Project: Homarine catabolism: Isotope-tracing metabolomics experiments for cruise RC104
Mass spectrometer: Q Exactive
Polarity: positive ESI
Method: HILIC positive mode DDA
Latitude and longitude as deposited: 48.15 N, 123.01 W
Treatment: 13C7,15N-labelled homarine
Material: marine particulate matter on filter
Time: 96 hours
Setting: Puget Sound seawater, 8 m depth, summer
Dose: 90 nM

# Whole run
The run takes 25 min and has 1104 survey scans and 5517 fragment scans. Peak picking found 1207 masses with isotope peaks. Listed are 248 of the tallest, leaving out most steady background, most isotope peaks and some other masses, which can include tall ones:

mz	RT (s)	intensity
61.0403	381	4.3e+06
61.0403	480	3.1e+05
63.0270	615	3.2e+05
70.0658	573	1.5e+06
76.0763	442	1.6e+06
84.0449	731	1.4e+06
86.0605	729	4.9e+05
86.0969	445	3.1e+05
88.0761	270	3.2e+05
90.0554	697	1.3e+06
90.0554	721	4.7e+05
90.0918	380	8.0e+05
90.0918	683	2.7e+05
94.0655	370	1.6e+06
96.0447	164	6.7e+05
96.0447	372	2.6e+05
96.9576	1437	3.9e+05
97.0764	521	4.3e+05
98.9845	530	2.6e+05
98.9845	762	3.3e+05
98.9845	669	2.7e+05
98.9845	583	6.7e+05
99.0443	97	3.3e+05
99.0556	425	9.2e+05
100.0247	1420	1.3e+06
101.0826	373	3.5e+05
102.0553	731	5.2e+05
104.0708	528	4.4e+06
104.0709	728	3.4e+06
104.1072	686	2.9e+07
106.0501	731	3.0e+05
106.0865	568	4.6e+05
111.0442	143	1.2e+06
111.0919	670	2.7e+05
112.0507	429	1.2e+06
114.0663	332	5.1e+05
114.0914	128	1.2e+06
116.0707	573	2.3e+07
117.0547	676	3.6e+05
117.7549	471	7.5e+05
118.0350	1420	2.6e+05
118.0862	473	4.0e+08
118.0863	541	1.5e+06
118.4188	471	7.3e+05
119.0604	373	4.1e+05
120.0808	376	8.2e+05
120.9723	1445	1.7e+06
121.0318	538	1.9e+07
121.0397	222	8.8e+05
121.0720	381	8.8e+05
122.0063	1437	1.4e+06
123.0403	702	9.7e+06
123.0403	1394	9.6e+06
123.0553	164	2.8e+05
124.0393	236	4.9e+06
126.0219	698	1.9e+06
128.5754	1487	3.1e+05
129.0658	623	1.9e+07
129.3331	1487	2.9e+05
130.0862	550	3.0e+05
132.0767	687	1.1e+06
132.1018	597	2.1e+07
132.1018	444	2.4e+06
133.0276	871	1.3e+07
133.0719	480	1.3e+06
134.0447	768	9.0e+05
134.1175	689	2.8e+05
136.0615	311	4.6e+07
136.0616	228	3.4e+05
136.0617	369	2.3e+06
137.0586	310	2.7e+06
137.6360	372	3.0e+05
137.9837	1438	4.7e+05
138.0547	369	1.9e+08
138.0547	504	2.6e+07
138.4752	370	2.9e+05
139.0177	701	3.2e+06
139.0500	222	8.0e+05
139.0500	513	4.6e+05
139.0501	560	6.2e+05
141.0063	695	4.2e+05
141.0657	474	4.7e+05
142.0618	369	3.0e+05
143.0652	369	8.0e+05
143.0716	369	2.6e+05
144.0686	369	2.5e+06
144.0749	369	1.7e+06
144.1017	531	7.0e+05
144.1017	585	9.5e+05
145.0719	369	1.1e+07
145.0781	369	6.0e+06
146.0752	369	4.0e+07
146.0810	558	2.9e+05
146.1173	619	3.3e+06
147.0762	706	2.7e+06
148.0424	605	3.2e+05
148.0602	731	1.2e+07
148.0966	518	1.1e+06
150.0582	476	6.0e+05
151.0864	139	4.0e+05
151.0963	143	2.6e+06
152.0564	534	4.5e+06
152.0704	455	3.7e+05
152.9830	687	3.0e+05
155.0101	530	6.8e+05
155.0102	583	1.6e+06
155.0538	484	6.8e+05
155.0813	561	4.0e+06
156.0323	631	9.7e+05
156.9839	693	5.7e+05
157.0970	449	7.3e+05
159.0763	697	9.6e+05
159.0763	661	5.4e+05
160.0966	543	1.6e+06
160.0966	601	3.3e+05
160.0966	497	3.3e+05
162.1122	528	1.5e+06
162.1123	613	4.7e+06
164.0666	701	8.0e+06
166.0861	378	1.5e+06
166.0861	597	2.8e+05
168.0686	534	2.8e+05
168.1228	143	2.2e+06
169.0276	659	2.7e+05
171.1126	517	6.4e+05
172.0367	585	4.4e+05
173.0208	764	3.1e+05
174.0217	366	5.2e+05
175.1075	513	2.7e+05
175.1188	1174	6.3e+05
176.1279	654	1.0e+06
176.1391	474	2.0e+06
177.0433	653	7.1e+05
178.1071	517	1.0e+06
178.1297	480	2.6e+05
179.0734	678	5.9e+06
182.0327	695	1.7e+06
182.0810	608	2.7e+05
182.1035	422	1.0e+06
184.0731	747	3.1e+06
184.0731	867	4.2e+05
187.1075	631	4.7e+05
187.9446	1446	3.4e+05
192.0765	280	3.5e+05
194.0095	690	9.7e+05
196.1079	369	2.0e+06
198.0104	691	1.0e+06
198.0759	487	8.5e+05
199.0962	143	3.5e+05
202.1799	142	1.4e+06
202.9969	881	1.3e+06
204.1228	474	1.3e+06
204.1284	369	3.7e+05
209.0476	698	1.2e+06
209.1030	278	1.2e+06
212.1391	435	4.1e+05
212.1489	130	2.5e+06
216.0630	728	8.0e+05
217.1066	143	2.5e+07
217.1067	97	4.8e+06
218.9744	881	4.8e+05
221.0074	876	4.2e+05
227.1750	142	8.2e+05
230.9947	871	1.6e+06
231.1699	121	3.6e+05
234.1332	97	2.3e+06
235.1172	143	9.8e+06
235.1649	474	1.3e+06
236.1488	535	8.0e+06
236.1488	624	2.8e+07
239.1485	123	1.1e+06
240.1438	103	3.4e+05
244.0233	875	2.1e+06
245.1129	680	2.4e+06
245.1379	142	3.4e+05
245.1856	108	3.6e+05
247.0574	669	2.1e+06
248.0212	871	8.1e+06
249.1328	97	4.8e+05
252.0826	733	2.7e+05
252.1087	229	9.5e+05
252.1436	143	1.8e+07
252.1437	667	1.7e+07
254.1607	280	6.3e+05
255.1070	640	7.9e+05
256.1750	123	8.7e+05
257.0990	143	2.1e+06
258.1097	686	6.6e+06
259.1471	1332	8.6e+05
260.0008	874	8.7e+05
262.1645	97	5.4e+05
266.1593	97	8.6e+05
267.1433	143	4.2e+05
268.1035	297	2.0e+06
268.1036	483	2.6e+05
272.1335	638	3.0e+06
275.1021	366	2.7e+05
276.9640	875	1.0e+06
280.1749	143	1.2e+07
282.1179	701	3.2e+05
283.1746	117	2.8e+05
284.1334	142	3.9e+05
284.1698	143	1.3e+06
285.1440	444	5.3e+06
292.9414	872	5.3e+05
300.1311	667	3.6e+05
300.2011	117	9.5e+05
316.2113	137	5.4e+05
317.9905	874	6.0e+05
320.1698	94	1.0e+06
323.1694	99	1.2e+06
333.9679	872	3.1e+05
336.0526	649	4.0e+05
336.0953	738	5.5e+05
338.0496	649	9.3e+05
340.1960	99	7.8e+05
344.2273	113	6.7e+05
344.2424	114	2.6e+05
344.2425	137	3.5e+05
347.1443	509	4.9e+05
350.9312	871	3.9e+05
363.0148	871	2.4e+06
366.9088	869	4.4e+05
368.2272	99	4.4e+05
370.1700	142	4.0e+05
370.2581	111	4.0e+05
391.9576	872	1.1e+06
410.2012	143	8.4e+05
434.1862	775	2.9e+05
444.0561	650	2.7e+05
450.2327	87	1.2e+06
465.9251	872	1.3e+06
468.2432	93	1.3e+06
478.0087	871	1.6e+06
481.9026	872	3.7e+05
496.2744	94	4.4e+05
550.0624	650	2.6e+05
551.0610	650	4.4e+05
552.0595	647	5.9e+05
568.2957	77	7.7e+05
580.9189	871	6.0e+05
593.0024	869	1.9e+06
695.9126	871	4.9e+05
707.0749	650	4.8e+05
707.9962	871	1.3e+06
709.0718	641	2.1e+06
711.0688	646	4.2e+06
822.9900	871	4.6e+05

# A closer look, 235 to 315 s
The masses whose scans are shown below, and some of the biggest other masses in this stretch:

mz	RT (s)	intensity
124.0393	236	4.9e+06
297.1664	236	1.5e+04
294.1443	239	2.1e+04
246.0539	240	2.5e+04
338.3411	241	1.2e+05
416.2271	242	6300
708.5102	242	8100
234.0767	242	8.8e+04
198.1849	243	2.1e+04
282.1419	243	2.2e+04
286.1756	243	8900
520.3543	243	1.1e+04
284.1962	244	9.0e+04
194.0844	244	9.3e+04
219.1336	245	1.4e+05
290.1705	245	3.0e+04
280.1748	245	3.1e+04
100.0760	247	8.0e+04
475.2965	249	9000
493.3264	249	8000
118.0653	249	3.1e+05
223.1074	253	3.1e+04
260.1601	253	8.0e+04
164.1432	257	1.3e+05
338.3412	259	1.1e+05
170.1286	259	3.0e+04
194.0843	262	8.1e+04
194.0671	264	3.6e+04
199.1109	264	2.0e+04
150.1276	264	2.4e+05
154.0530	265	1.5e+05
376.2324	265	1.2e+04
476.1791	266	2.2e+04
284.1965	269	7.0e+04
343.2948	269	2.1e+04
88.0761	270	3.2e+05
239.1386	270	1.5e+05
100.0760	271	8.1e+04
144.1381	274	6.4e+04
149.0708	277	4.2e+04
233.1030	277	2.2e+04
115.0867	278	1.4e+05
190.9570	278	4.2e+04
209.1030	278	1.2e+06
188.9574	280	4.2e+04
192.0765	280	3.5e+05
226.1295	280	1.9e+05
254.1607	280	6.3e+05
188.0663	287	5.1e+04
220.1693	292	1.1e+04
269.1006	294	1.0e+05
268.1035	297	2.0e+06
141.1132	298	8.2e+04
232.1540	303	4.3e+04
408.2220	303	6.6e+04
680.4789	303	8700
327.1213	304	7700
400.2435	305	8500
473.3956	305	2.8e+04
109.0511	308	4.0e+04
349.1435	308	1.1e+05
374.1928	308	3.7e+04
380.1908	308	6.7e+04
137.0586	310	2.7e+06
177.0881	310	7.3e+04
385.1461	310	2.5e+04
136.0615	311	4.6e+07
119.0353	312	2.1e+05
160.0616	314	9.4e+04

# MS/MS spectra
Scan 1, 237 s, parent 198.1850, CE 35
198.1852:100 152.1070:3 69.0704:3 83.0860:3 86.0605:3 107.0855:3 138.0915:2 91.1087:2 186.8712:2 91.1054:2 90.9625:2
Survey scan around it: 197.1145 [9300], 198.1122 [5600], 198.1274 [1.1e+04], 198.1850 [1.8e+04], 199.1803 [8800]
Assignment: C12H24NO+; most likely C12H23NO as [M+H]+. No structure assigned. The spectrum may be mixed.

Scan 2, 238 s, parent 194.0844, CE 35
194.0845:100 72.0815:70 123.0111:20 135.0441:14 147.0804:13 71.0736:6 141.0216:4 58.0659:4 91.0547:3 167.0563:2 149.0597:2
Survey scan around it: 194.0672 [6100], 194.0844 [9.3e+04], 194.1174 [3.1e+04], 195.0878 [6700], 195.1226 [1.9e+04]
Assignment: Best ion formula, uncertain: C7H16NO3S+. Confidence 0.77.
Fragment ions:
m/z 58.0659 C3H8N+ loss of C4H8O3S
m/z 72.0815 C4H10N+ loss of C3H6O3S
m/z 91.0547 C7H7+
m/z 123.0111 C3H7O3S+ loss of C4H9N
m/z 194.0845 C7H16NO3S+ precursor

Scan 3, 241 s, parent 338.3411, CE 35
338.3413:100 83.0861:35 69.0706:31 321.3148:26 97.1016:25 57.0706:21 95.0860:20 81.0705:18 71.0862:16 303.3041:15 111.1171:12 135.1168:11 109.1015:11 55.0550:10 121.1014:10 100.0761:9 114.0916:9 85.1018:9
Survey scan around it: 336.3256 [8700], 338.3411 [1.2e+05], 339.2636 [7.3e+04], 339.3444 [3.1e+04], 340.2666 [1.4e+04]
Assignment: Probably FA 22:1 amide, C22H43NO, as [M+H]+. Confidence 0.85.
Fragment ions:
m/z 55.0550 C4H7+
m/z 57.0706 C4H9+
m/z 69.0706 C5H9+
m/z 71.0862 C5H11+
m/z 81.0705 C6H9+
m/z 83.0861 C6H11+
m/z 85.1018 C6H13+
m/z 95.0860 C7H11+
m/z 97.1016 C7H13+
m/z 100.0761 C5H10NO+
m/z 109.1015 C8H13+
m/z 111.1171 C8H15+
m/z 114.0916 C6H12NO+
m/z 121.1014 C9H13+
m/z 135.1168 C10H15+
m/z 338.3413 C22H44NO+ precursor

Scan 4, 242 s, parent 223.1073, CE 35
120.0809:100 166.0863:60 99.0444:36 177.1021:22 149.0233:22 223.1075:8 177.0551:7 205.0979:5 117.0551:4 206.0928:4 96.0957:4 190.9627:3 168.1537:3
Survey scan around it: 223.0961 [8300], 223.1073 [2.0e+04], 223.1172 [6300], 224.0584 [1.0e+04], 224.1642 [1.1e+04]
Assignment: [M+H]+ of C11H14N2O3; probably Glycyl-phenylalanine, NCC(=O)NC(Cc1ccccc1)C(=O)O or a near isomer. Confidence 0.89. Likely class: Carboxylic acids and derivatives. The spectrum may be mixed.
Fragment ions:
m/z 99.0444 C5H7O2+ loss of C6H8N2O
m/z 117.0551 C5H9O3+ loss of C6H6N2
m/z 120.0809 C8H10N+ loss of C3H5NO3
m/z 149.0233 C8H5O3+ loss of C3H10N2
m/z 166.0863 C9H12NO2+ loss of C2H3NO
m/z 177.0551 C10H9O3+ loss of CH6N2
m/z 177.1021 C10H13N2O+ loss of CH2O2
m/z 205.0979 C11H13N2O2+ loss of H2O
m/z 223.1075 C11H15N2O3+ precursor

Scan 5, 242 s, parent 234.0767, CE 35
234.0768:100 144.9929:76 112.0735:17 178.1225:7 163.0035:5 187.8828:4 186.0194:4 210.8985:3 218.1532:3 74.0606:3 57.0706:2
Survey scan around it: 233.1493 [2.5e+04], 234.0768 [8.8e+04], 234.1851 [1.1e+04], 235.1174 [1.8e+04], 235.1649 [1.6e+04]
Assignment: [M+Na]+ of C7H17NO4S; best candidate, uncertain: C[N+](C)(CCO)CCCS(=O)(=O)[O-]. Confidence 0.54.
Ranked candidates for C7H17NO4S [M+Na]+:
C[N+](C)(CCO)CCCS(=O)(=O)[O-] (54%)
none of these (46%)
Fragment ions:
m/z 112.0735 C4H11NNaO+ loss of C3H6O3S
m/z 144.9929 C3H6NaO3S+ loss of C4H11NO
m/z 163.0035 C3H8NaO4S+ loss of C4H9N
m/z 234.0768 C7H17NNaO4S+ precursor

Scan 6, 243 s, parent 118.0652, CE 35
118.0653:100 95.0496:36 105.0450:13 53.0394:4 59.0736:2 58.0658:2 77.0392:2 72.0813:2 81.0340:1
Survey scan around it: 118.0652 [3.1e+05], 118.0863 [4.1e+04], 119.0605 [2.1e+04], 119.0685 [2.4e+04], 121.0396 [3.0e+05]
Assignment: Best ion formula, uncertain: C8H8N+.

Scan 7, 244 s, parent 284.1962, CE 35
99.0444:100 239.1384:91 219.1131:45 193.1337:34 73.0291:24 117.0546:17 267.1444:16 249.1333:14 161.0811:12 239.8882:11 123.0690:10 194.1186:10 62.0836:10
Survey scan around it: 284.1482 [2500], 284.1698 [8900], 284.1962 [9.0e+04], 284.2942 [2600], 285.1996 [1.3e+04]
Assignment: Best ion formula, uncertain: C14H26N3O3+. A better scan would help confirm this. Confidence 0.84.
Fragment ions:
m/z 73.0291 C3H5O2+
m/z 99.0444 C5H7O2+ loss of C9H19N3O
m/z 117.0546 C5H9O3+ loss of C9H17N3
m/z 123.0690 C7H9NO+•
m/z 193.1337 C11H17N2O+ loss of C3H9NO2
m/z 194.1186 C11H16NO2+ loss of C3H10N2O

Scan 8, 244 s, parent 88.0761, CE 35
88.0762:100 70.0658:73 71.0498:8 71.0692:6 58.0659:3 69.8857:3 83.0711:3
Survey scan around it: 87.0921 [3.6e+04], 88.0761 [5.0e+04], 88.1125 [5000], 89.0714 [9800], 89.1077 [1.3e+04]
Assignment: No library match. No confident formula. Losses from the precursor: NH3 to 71.0498, H2O to 70.0658. Fragments with one fitting formula: 71.0498 C4H7O+, 70.0658 C4H8N+.

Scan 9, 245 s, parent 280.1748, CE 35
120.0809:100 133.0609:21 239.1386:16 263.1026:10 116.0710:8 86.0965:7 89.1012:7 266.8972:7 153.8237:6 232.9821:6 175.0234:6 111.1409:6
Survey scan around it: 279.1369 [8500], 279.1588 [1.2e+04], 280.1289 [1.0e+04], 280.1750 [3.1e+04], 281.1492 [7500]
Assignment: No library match. Formula candidates: C12H26NO6+, score 0.20. Fragments with one fitting formula: 120.0809 C8H10N+, 116.0710 C5H10NO2+, 86.0965 C5H12N+.

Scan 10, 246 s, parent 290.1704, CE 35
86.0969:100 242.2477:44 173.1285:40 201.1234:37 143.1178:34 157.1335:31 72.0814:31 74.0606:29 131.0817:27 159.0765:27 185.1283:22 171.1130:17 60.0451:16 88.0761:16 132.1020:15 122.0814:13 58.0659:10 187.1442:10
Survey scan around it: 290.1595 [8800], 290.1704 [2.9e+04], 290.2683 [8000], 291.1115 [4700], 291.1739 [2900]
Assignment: C12H24N3O5+; most likely C12H23N3O5 as [M+H]+. No structure assigned. Confidence 0.74.
Ranked candidates for C12H23N3O5 [M+H]+:
Ser-Ala-Ile, CCC(C)C(NC(=O)C(C)NC(=O)C(N)CO)C(=O)O (28%)
Ala-Ser-Ile, CCC(C)C(NC(=O)C(CO)NC(=O)C(C)N)C(=O)O (6%)
Leu-Ala-Ser, CC(C)CC(N)C(=O)NC(C)C(=O)NC(CO)C(=O)O (5%)
Thr-Gly-Ile, CCC(C)C(NC(=O)CNC(=O)C(N)C(C)O)C(=O)O (3%)
none of these (58%)
Fragment ions:
m/z 58.0659 C3H8N+
m/z 60.0451 C2H6NO+
m/z 72.0814 C4H10N+
m/z 74.0606 C3H8NO+
m/z 86.0969 C5H12N+
m/z 88.0761 C4H10NO+
m/z 122.0814 C4H12NO3+ loss of C8H12N2O2
m/z 131.0817 C5H11N2O2+ loss of C7H13NO3
m/z 132.1020 C6H14NO2+ loss of C6H10N2O3
m/z 143.1178 C7H15N2O+ loss of C5H9NO4
m/z 157.1335 C8H17N2O+ loss of C4H7NO4
m/z 159.0765 C6H11N2O3+ loss of C6H13NO2
m/z 171.1130 C8H15N2O2+ loss of C4H9NO3
m/z 173.1285 C8H17N2O2+ loss of C4H7NO3
m/z 185.1283 C9H17N2O2+ loss of C3H7NO3
m/z 187.1442 C9H19N2O2+ loss of C3H5NO3
m/z 201.1234 C9H17N2O3+ loss of C3H7NO2

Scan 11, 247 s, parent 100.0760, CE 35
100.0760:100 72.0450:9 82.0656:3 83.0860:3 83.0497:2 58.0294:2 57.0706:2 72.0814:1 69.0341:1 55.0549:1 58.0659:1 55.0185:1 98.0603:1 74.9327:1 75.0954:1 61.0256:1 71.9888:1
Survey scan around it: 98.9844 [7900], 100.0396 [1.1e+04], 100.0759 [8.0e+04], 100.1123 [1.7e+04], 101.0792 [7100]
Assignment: C5H10NO+; most likely C5H9NO as [M+H]+. No structure assigned. Confidence 0.87.
Ranked candidates for C5H9NO [M+H]+:
Butyl isocyanate, CCCCN=C=O (16%)
4-ethylazetidin-2-one, CCC1CC(=O)N1 (7%)
none of these (77%)
Fragment ions:
m/z 55.0185 C3H3O+ loss of C2H7N
m/z 55.0549 C4H7+ loss of CH3NO
m/z 57.0706 C4H9+ loss of HNCO
m/z 58.0294 C2H4NO+ loss of C3H6
m/z 58.0659 C3H8N+ loss of C2H2O
m/z 69.0341 C4H5O+ loss of CH5N
m/z 72.0450 C3H6NO+ loss of C2H4
m/z 72.0814 C4H10N+ loss of CO
m/z 82.0656 C5H8N+ loss of H2O
m/z 83.0497 C5H7O+ loss of NH3
m/z 100.0760 C5H10NO+ precursor

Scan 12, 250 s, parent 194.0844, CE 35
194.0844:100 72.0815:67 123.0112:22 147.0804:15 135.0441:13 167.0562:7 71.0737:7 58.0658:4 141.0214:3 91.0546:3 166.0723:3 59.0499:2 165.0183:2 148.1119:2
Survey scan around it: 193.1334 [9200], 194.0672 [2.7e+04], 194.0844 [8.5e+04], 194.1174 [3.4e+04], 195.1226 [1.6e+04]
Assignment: Best ion formula, uncertain: C7H16NO3S+. Confidence 0.77.
Fragment ions:
m/z 58.0658 C3H8N+ loss of C4H8O3S
m/z 72.0815 C4H10N+ loss of C3H6O3S
m/z 91.0546 C7H7+
m/z 123.0112 C3H7O3S+ loss of C4H9N
m/z 194.0844 C7H16NO3S+ precursor

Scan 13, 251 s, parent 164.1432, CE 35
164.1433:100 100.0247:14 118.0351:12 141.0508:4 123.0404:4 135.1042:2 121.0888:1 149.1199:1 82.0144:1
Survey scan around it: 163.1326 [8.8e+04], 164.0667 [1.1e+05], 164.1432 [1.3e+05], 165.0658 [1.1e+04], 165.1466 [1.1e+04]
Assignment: Best ion formula, uncertain: C11H18N+. This spectrum alone may not be enough to confirm it.

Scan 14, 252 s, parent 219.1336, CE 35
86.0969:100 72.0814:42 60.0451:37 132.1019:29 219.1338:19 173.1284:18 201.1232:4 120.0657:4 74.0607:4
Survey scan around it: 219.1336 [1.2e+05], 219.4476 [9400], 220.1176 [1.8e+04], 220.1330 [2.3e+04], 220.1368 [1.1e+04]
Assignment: C9H19N2O4+; most likely C9H18N2O4 as [M+H]+. No structure assigned. Confidence 0.98.
Fragment ions:
m/z 60.0451 C2H6NO+ loss of C7H13NO3
m/z 72.0814 C4H10N+ loss of C5H9NO4
m/z 86.0969 C5H12N+ loss of C4H7NO4
m/z 120.0657 C4H10NO3+ loss of C5H9NO
m/z 132.1019 C6H14NO2+ loss of C3H5NO2
m/z 173.1284 C8H17N2O2+ loss of CH2O2
m/z 201.1232 C9H17N2O3+ loss of H2O
m/z 219.1338 C9H19N2O4+ precursor

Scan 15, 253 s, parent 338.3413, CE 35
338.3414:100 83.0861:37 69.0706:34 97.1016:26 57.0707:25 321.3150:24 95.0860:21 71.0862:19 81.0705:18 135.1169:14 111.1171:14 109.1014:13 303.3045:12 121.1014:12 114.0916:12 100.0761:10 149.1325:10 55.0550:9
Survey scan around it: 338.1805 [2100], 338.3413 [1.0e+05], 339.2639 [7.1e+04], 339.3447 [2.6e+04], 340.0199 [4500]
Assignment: C22H44NO+; most likely C22H43NO as [M+H]+. No structure assigned. Confidence 0.95.
Fragment ions:
m/z 55.0550 C4H7+
m/z 57.0707 C4H9+
m/z 69.0706 C5H9+
m/z 71.0862 C5H11+
m/z 81.0705 C6H9+
m/z 83.0861 C6H11+
m/z 95.0860 C7H11+
m/z 97.1016 C7H13+
m/z 100.0761 C5H10NO+
m/z 109.1014 C8H13+
m/z 111.1171 C8H15+
m/z 114.0916 C6H12NO+
m/z 121.1014 C9H13+
m/z 135.1169 C10H15+
m/z 149.1325 C11H17+
m/z 303.3045 C22H39+ loss of H2O + NH3
m/z 321.3150 C22H41O+ loss of NH3
m/z 338.3414 C22H44NO+ precursor

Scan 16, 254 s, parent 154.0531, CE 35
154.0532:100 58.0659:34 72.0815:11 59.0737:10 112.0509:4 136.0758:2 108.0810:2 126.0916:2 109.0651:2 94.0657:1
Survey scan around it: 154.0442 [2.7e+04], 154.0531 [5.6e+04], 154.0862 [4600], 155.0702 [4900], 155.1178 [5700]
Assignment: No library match. No confident formula.

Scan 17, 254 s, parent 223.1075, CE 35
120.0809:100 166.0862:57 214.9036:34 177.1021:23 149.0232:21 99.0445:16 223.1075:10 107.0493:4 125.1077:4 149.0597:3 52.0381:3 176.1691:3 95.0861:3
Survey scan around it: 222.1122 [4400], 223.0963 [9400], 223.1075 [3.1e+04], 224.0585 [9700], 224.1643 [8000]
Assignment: [M+H]+ of C11H14N2O3; probably Glycyl-phenylalanine, NCC(=O)NC(Cc1ccccc1)C(=O)O or a near isomer. Confidence 0.89.
Fragment ions:
m/z 99.0445 C5H7O2+ loss of C6H8N2O
m/z 107.0493 C7H7O+ loss of C4H8N2O2
m/z 120.0809 C8H10N+ loss of C3H5NO3
m/z 149.0232 C8H5O3+ loss of C3H10N2
m/z 166.0862 C9H12NO2+ loss of C2H3NO
m/z 177.1021 C10H13N2O+ loss of CH2O2
m/z 223.1075 C11H15N2O3+ precursor

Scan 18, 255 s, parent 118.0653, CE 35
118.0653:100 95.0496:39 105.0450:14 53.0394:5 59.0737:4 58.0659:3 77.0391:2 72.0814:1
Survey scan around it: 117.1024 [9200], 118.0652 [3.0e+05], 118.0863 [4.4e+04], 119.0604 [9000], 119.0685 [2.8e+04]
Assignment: Best ion formula, uncertain: C8H8N+.

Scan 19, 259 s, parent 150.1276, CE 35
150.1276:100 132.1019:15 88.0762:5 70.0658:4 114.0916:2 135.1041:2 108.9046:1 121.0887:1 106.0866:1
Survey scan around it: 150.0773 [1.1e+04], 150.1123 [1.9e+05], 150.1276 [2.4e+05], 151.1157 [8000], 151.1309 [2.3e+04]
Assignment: Composition C10H16N+; not identified further.

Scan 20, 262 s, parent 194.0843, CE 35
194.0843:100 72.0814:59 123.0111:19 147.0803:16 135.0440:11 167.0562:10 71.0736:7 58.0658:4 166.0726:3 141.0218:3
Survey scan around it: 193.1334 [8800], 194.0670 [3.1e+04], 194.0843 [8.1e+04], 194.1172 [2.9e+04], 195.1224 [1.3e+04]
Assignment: Best ion formula, uncertain: C7H16NO3S+. Confidence 0.77.
Fragment ions:
m/z 58.0658 C3H8N+ loss of C4H8O3S
m/z 72.0814 C4H10N+ loss of C3H6O3S
m/z 123.0111 C3H7O3S+ loss of C4H9N
m/z 194.0843 C7H16NO3S+ precursor

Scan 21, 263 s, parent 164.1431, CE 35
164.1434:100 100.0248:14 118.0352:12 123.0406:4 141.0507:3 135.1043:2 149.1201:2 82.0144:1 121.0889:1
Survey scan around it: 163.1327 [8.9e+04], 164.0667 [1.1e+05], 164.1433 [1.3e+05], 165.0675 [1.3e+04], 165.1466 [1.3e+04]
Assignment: Best ion formula, uncertain: C11H18N+.

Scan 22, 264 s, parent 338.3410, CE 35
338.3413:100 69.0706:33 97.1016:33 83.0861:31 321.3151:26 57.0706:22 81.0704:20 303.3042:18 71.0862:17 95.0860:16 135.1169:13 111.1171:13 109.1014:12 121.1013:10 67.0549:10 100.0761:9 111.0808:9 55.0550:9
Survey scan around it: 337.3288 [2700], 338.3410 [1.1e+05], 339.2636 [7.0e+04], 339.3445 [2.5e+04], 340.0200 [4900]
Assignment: C22H44NO+; most likely C22H43NO as [M+H]+. No structure assigned. Confidence 0.95.
Fragment ions:
m/z 55.0550 C4H7+
m/z 57.0706 C4H9+
m/z 67.0549 C5H7+
m/z 69.0706 C5H9+
m/z 71.0862 C5H11+
m/z 81.0704 C6H9+
m/z 83.0861 C6H11+
m/z 95.0860 C7H11+
m/z 97.1016 C7H13+
m/z 100.0761 C5H10NO+
m/z 109.1014 C8H13+
m/z 111.0808 C7H11O+
m/z 111.1171 C8H15+
m/z 121.1013 C9H13+
m/z 135.1169 C10H15+
m/z 321.3151 C22H41O+ loss of NH3
m/z 338.3413 C22H44NO+ precursor

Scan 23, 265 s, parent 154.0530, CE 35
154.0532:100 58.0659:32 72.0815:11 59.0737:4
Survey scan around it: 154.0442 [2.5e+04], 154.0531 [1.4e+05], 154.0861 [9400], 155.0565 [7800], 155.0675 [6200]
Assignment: C4H12NO3S+; most likely C4H11NO3S as [M+H]+. No structure assigned. Confidence 0.82.
Ranked candidates for C4H11NO3S [M+H]+:
2-(Dimethylamino)ethanesulfonic acid, CN(C)CCS(=O)(=O)O (10%)
trimethyl(sulfomethyl)azanium, C[N+](C)(C)CS(=O)(=O)[O-] (7%)
none of these (83%)
Fragment ions:
m/z 58.0659 C3H8N+ loss of CH4O3S
m/z 72.0815 C4H10N+ loss of H2O3S
m/z 154.0532 C4H12NO3S+ precursor

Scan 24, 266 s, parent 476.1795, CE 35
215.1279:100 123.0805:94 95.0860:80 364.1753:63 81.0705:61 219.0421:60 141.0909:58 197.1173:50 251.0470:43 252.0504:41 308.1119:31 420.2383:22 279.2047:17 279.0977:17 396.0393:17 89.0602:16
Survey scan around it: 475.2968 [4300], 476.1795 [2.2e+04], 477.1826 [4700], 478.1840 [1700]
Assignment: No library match. No confident formula. Fragments with one fitting formula: 141.0909 C8H13O2+, 123.0805 C8H11O+, 95.0860 C7H11+, 89.0602 C4H9O2+, 81.0705 C6H9+.

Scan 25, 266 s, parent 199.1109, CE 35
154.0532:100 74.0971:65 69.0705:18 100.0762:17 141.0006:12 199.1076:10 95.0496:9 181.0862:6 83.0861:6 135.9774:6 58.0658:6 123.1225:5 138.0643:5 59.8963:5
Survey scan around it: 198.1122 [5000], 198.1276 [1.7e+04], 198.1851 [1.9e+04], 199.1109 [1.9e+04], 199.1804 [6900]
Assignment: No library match. No confident formula. Losses from the precursor: C2H7N to 154.0532. Fragments with one fitting formula: 95.0496 C6H7O+, 83.0861 C6H11+, 74.0971 C4H12N+, 69.0705 C5H9+. The spectrum may be mixed.

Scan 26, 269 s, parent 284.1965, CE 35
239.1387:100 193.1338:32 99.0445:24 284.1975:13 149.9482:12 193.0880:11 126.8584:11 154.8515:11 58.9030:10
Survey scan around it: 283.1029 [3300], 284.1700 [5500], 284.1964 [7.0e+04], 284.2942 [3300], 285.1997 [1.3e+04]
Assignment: Best ion formula, uncertain: C14H26N3O3+. A better scan would help confirm this. Confidence 0.84.
Fragment ions:
m/z 99.0445 C5H7O2+ loss of C9H19N3O
m/z 193.1338 C11H17N2O+ loss of C3H9NO2
m/z 239.1387 C12H19N2O3+ loss of C2H7N
m/z 284.1975 C14H26N3O3+ precursor

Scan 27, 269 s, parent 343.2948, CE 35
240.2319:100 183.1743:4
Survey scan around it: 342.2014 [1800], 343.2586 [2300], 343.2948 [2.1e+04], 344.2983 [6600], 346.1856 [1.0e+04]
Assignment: Lauramidopropyl betaine, C19H38N2O3, [M+H]+, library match (level 2). SMILES CCCCCCCCCCCC(=O)NCCC[N+](C)(C)CC(=O)[O-] The spectrum does not place double bonds or branches.
Fragment ions:
m/z 183.1743 C12H23O+ loss of C7H16N2O2
m/z 240.2319 C15H30NO+ loss of C4H9NO2

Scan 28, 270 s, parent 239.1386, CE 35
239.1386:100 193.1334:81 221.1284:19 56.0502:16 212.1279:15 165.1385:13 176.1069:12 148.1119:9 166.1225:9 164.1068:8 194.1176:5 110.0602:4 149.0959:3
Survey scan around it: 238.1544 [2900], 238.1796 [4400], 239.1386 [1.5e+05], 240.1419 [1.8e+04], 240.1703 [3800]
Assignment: Composition C12H19N2O3+; not identified further. Confidence 0.98.
Fragment ions:
m/z 56.0502 C3H6N+ loss of C9H13NO3
m/z 110.0602 C6H8NO+ loss of C6H11NO2
m/z 148.1119 C10H14N+ loss of C2H5NO3
m/z 149.0959 C10H13O+ loss of C2H6N2O2
m/z 164.1068 C10H14NO+ loss of C2H5NO2
m/z 165.1385 C10H17N2+ loss of C2H2O3
m/z 166.1225 C10H16NO+ loss of C2H3NO2
m/z 176.1069 C11H14NO+ loss of CH5NO2
m/z 193.1334 C11H17N2O+ loss of CH2O2
m/z 194.1176 C11H16NO2+ loss of CH3NO
m/z 212.1279 C11H18NO3+ loss of HCN
m/z 221.1284 C12H17N2O2+ loss of H2O
m/z 239.1386 C12H19N2O3+ precursor

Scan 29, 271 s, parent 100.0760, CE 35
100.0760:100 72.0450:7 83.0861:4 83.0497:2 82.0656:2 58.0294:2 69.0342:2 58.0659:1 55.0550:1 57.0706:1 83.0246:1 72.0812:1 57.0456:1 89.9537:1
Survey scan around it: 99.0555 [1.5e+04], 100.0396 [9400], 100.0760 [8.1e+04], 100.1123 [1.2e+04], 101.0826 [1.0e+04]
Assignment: C5H10NO+; most likely C5H9NO as [M+H]+. No structure assigned. Confidence 0.88.
Ranked candidates for C5H9NO [M+H]+:
Butyl isocyanate, CCCCN=C=O (17%)
4-ethylazetidin-2-one, CCC1CC(=O)N1 (7%)
none of these (76%)
Fragment ions:
m/z 55.0550 C4H7+ loss of CH3NO
m/z 57.0706 C4H9+ loss of HNCO
m/z 58.0294 C2H4NO+ loss of C3H6
m/z 58.0659 C3H8N+ loss of C2H2O
m/z 69.0342 C4H5O+ loss of CH5N
m/z 72.0450 C3H6NO+ loss of C2H4
m/z 72.0812 C4H10N+ loss of CO
m/z 82.0656 C5H8N+ loss of H2O
m/z 83.0497 C5H7O+ loss of NH3
m/z 100.0760 C5H10NO+ precursor

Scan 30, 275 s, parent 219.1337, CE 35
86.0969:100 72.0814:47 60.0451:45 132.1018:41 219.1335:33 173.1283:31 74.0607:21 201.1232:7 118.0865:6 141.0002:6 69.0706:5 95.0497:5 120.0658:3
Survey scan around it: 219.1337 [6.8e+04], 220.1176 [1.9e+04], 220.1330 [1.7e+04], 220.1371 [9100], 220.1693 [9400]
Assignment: C9H19N2O4+; most likely C9H18N2O4 as [M+H]+. No structure assigned. Confidence 0.99.
Fragment ions:
m/z 60.0451 C2H6NO+ loss of C7H13NO3
m/z 69.0706 C5H9+ loss of C4H10N2O4
m/z 72.0814 C4H10N+ loss of C5H9NO4
m/z 74.0607 C3H8NO+ loss of C6H11NO3
m/z 86.0969 C5H12N+ loss of C4H7NO4
m/z 95.0497 C6H7O+
m/z 118.0865 C5H12NO2+ loss of C4H7NO2
m/z 132.1018 C6H14NO2+ loss of C3H5NO2
m/z 173.1283 C8H17N2O2+ loss of CH2O2
m/z 201.1232 C9H17N2O3+ loss of H2O
m/z 219.1335 C9H19N2O4+ precursor

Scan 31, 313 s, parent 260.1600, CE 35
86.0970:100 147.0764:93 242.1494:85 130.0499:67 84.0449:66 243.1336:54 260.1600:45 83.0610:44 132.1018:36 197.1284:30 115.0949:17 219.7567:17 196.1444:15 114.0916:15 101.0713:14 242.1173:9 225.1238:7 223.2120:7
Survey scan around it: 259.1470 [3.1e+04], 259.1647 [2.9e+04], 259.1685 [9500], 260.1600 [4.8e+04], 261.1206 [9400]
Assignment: C11H22N3O4+; most likely C11H21N3O4 as [M+H]+. No structure assigned. Confidence 0.98.
Ranked candidates for C11H21N3O4 [M+H]+:
Gln-Ile, CCC(C)C(NC(=O)C(N)CCC(N)=O)C(=O)O (6%)
Gln-Leu, CC(C)CC(NC(=O)C(N)CCC(N)=O)C(=O)O (5%)
none of these (89%)
Fragment ions:
m/z 83.0610 C4H7N2+ loss of C7H15NO4
m/z 84.0449 C4H6NO+ loss of C7H16N2O3
m/z 86.0970 C5H12N+ loss of C6H10N2O4
m/z 101.0713 C4H9N2O+ loss of C7H13NO3
m/z 114.0916 C6H12NO+ loss of C5H10N2O3
m/z 130.0499 C5H8NO3+ loss of C6H14N2O
m/z 132.1018 C6H14NO2+ loss of C5H8N2O2
m/z 147.0764 C5H11N2O3+ loss of C6H11NO
m/z 196.1444 C10H18N3O+ loss of CH2O2 + H2O
m/z 197.1284 C10H17N2O2+ loss of CH5NO2
m/z 225.1238 C11H17N2O3+ loss of H2O + NH3
m/z 243.1336 C11H19N2O4+ loss of NH3
m/z 260.1600 C11H22N3O4+ precursor

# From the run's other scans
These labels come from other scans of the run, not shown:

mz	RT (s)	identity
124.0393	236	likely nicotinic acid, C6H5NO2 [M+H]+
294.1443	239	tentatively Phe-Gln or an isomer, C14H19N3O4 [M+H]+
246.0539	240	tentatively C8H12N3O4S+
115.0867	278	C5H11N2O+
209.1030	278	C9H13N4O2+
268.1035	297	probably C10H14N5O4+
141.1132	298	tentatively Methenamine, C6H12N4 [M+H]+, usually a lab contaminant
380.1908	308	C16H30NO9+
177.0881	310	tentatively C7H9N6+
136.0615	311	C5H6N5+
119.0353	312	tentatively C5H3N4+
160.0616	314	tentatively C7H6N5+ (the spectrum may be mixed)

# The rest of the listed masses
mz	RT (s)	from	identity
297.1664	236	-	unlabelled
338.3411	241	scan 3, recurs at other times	likely FA 22:1 amide, C22H43NO [M+H]+, usually a lab contaminant (perhaps background, or a peak's tail)
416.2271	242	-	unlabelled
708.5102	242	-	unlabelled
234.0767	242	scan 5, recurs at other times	tentatively C[N+](C)(CCO)CCCS(=O)(=O)[O-], C7H17NO4S [M+Na]+, usually a lab contaminant (perhaps background, or a peak's tail)
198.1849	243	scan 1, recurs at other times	probably C12H23NO [M+H]+ (the spectrum may be mixed) (perhaps background, or a peak's tail)
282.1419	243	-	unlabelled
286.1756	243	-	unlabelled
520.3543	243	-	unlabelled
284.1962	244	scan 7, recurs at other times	tentatively C14H26N3O3+ (perhaps background, or a peak's tail)
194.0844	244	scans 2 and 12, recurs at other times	tentatively C7H16NO3S+ (perhaps background, or a peak's tail)
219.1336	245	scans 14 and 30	probably C9H18N2O4 [M+H]+
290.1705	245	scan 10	probably C12H23N3O5 [M+H]+
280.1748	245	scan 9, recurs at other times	unlabelled (perhaps background, or a peak's tail)
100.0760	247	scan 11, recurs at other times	probably C5H9NO [M+H]+ (perhaps background, or a peak's tail)
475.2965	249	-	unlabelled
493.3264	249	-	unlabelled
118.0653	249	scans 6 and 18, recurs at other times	tentatively C8H8N+ (perhaps background, or a peak's tail)
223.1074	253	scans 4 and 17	likely Glycyl-phenylalanine or an isomer, C11H14N2O3 [M+H]+ (the spectrum may be mixed)
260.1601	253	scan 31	probably C11H21N3O4 [M+H]+
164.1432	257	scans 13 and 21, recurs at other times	tentatively C11H18N+ (perhaps background, or a peak's tail)
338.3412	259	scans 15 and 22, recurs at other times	probably C22H43NO [M+H]+ (perhaps background, or a peak's tail)
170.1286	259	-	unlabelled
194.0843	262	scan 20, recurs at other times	tentatively C7H16NO3S+ (perhaps background, or a peak's tail)
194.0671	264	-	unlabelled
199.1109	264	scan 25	unlabelled
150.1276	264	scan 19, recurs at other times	probably C10H16N+ (perhaps background, or a peak's tail)
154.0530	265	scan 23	probably C4H11NO3S [M+H]+
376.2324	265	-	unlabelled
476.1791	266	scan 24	unlabelled
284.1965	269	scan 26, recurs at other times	tentatively C14H26N3O3+ (perhaps background, or a peak's tail)
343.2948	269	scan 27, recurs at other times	putatively Lauramidopropyl betaine or an isomer, C19H38N2O3 [M+H]+, usually a lab contaminant (perhaps background, or a peak's tail)
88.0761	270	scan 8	unlabelled
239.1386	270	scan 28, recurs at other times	C12H19N2O3+ (perhaps background, or a peak's tail)
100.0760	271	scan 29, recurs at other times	probably C5H9NO [M+H]+ (perhaps background, or a peak's tail)
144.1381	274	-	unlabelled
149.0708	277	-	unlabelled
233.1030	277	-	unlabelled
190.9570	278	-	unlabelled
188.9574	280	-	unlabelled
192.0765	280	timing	probably [M+H-NH3]+ of the molecule that gives 209.1030 (C9H12N4O2)
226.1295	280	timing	probably [M+NH4]+ of the molecule that gives 209.1030 (C9H12N4O2)
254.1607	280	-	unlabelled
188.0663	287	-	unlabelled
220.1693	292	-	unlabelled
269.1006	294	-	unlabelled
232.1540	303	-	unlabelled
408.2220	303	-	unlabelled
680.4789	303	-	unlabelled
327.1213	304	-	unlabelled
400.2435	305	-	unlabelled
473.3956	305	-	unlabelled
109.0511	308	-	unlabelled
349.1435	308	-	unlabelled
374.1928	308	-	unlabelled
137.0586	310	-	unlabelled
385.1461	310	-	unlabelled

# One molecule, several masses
- At 278 s, 3 masses probably come from one molecule, C9H12N4O2: 209.1030 [M+H]+, 226.1295 [M+NH4]+ and 192.0765 [M+H-NH3]+.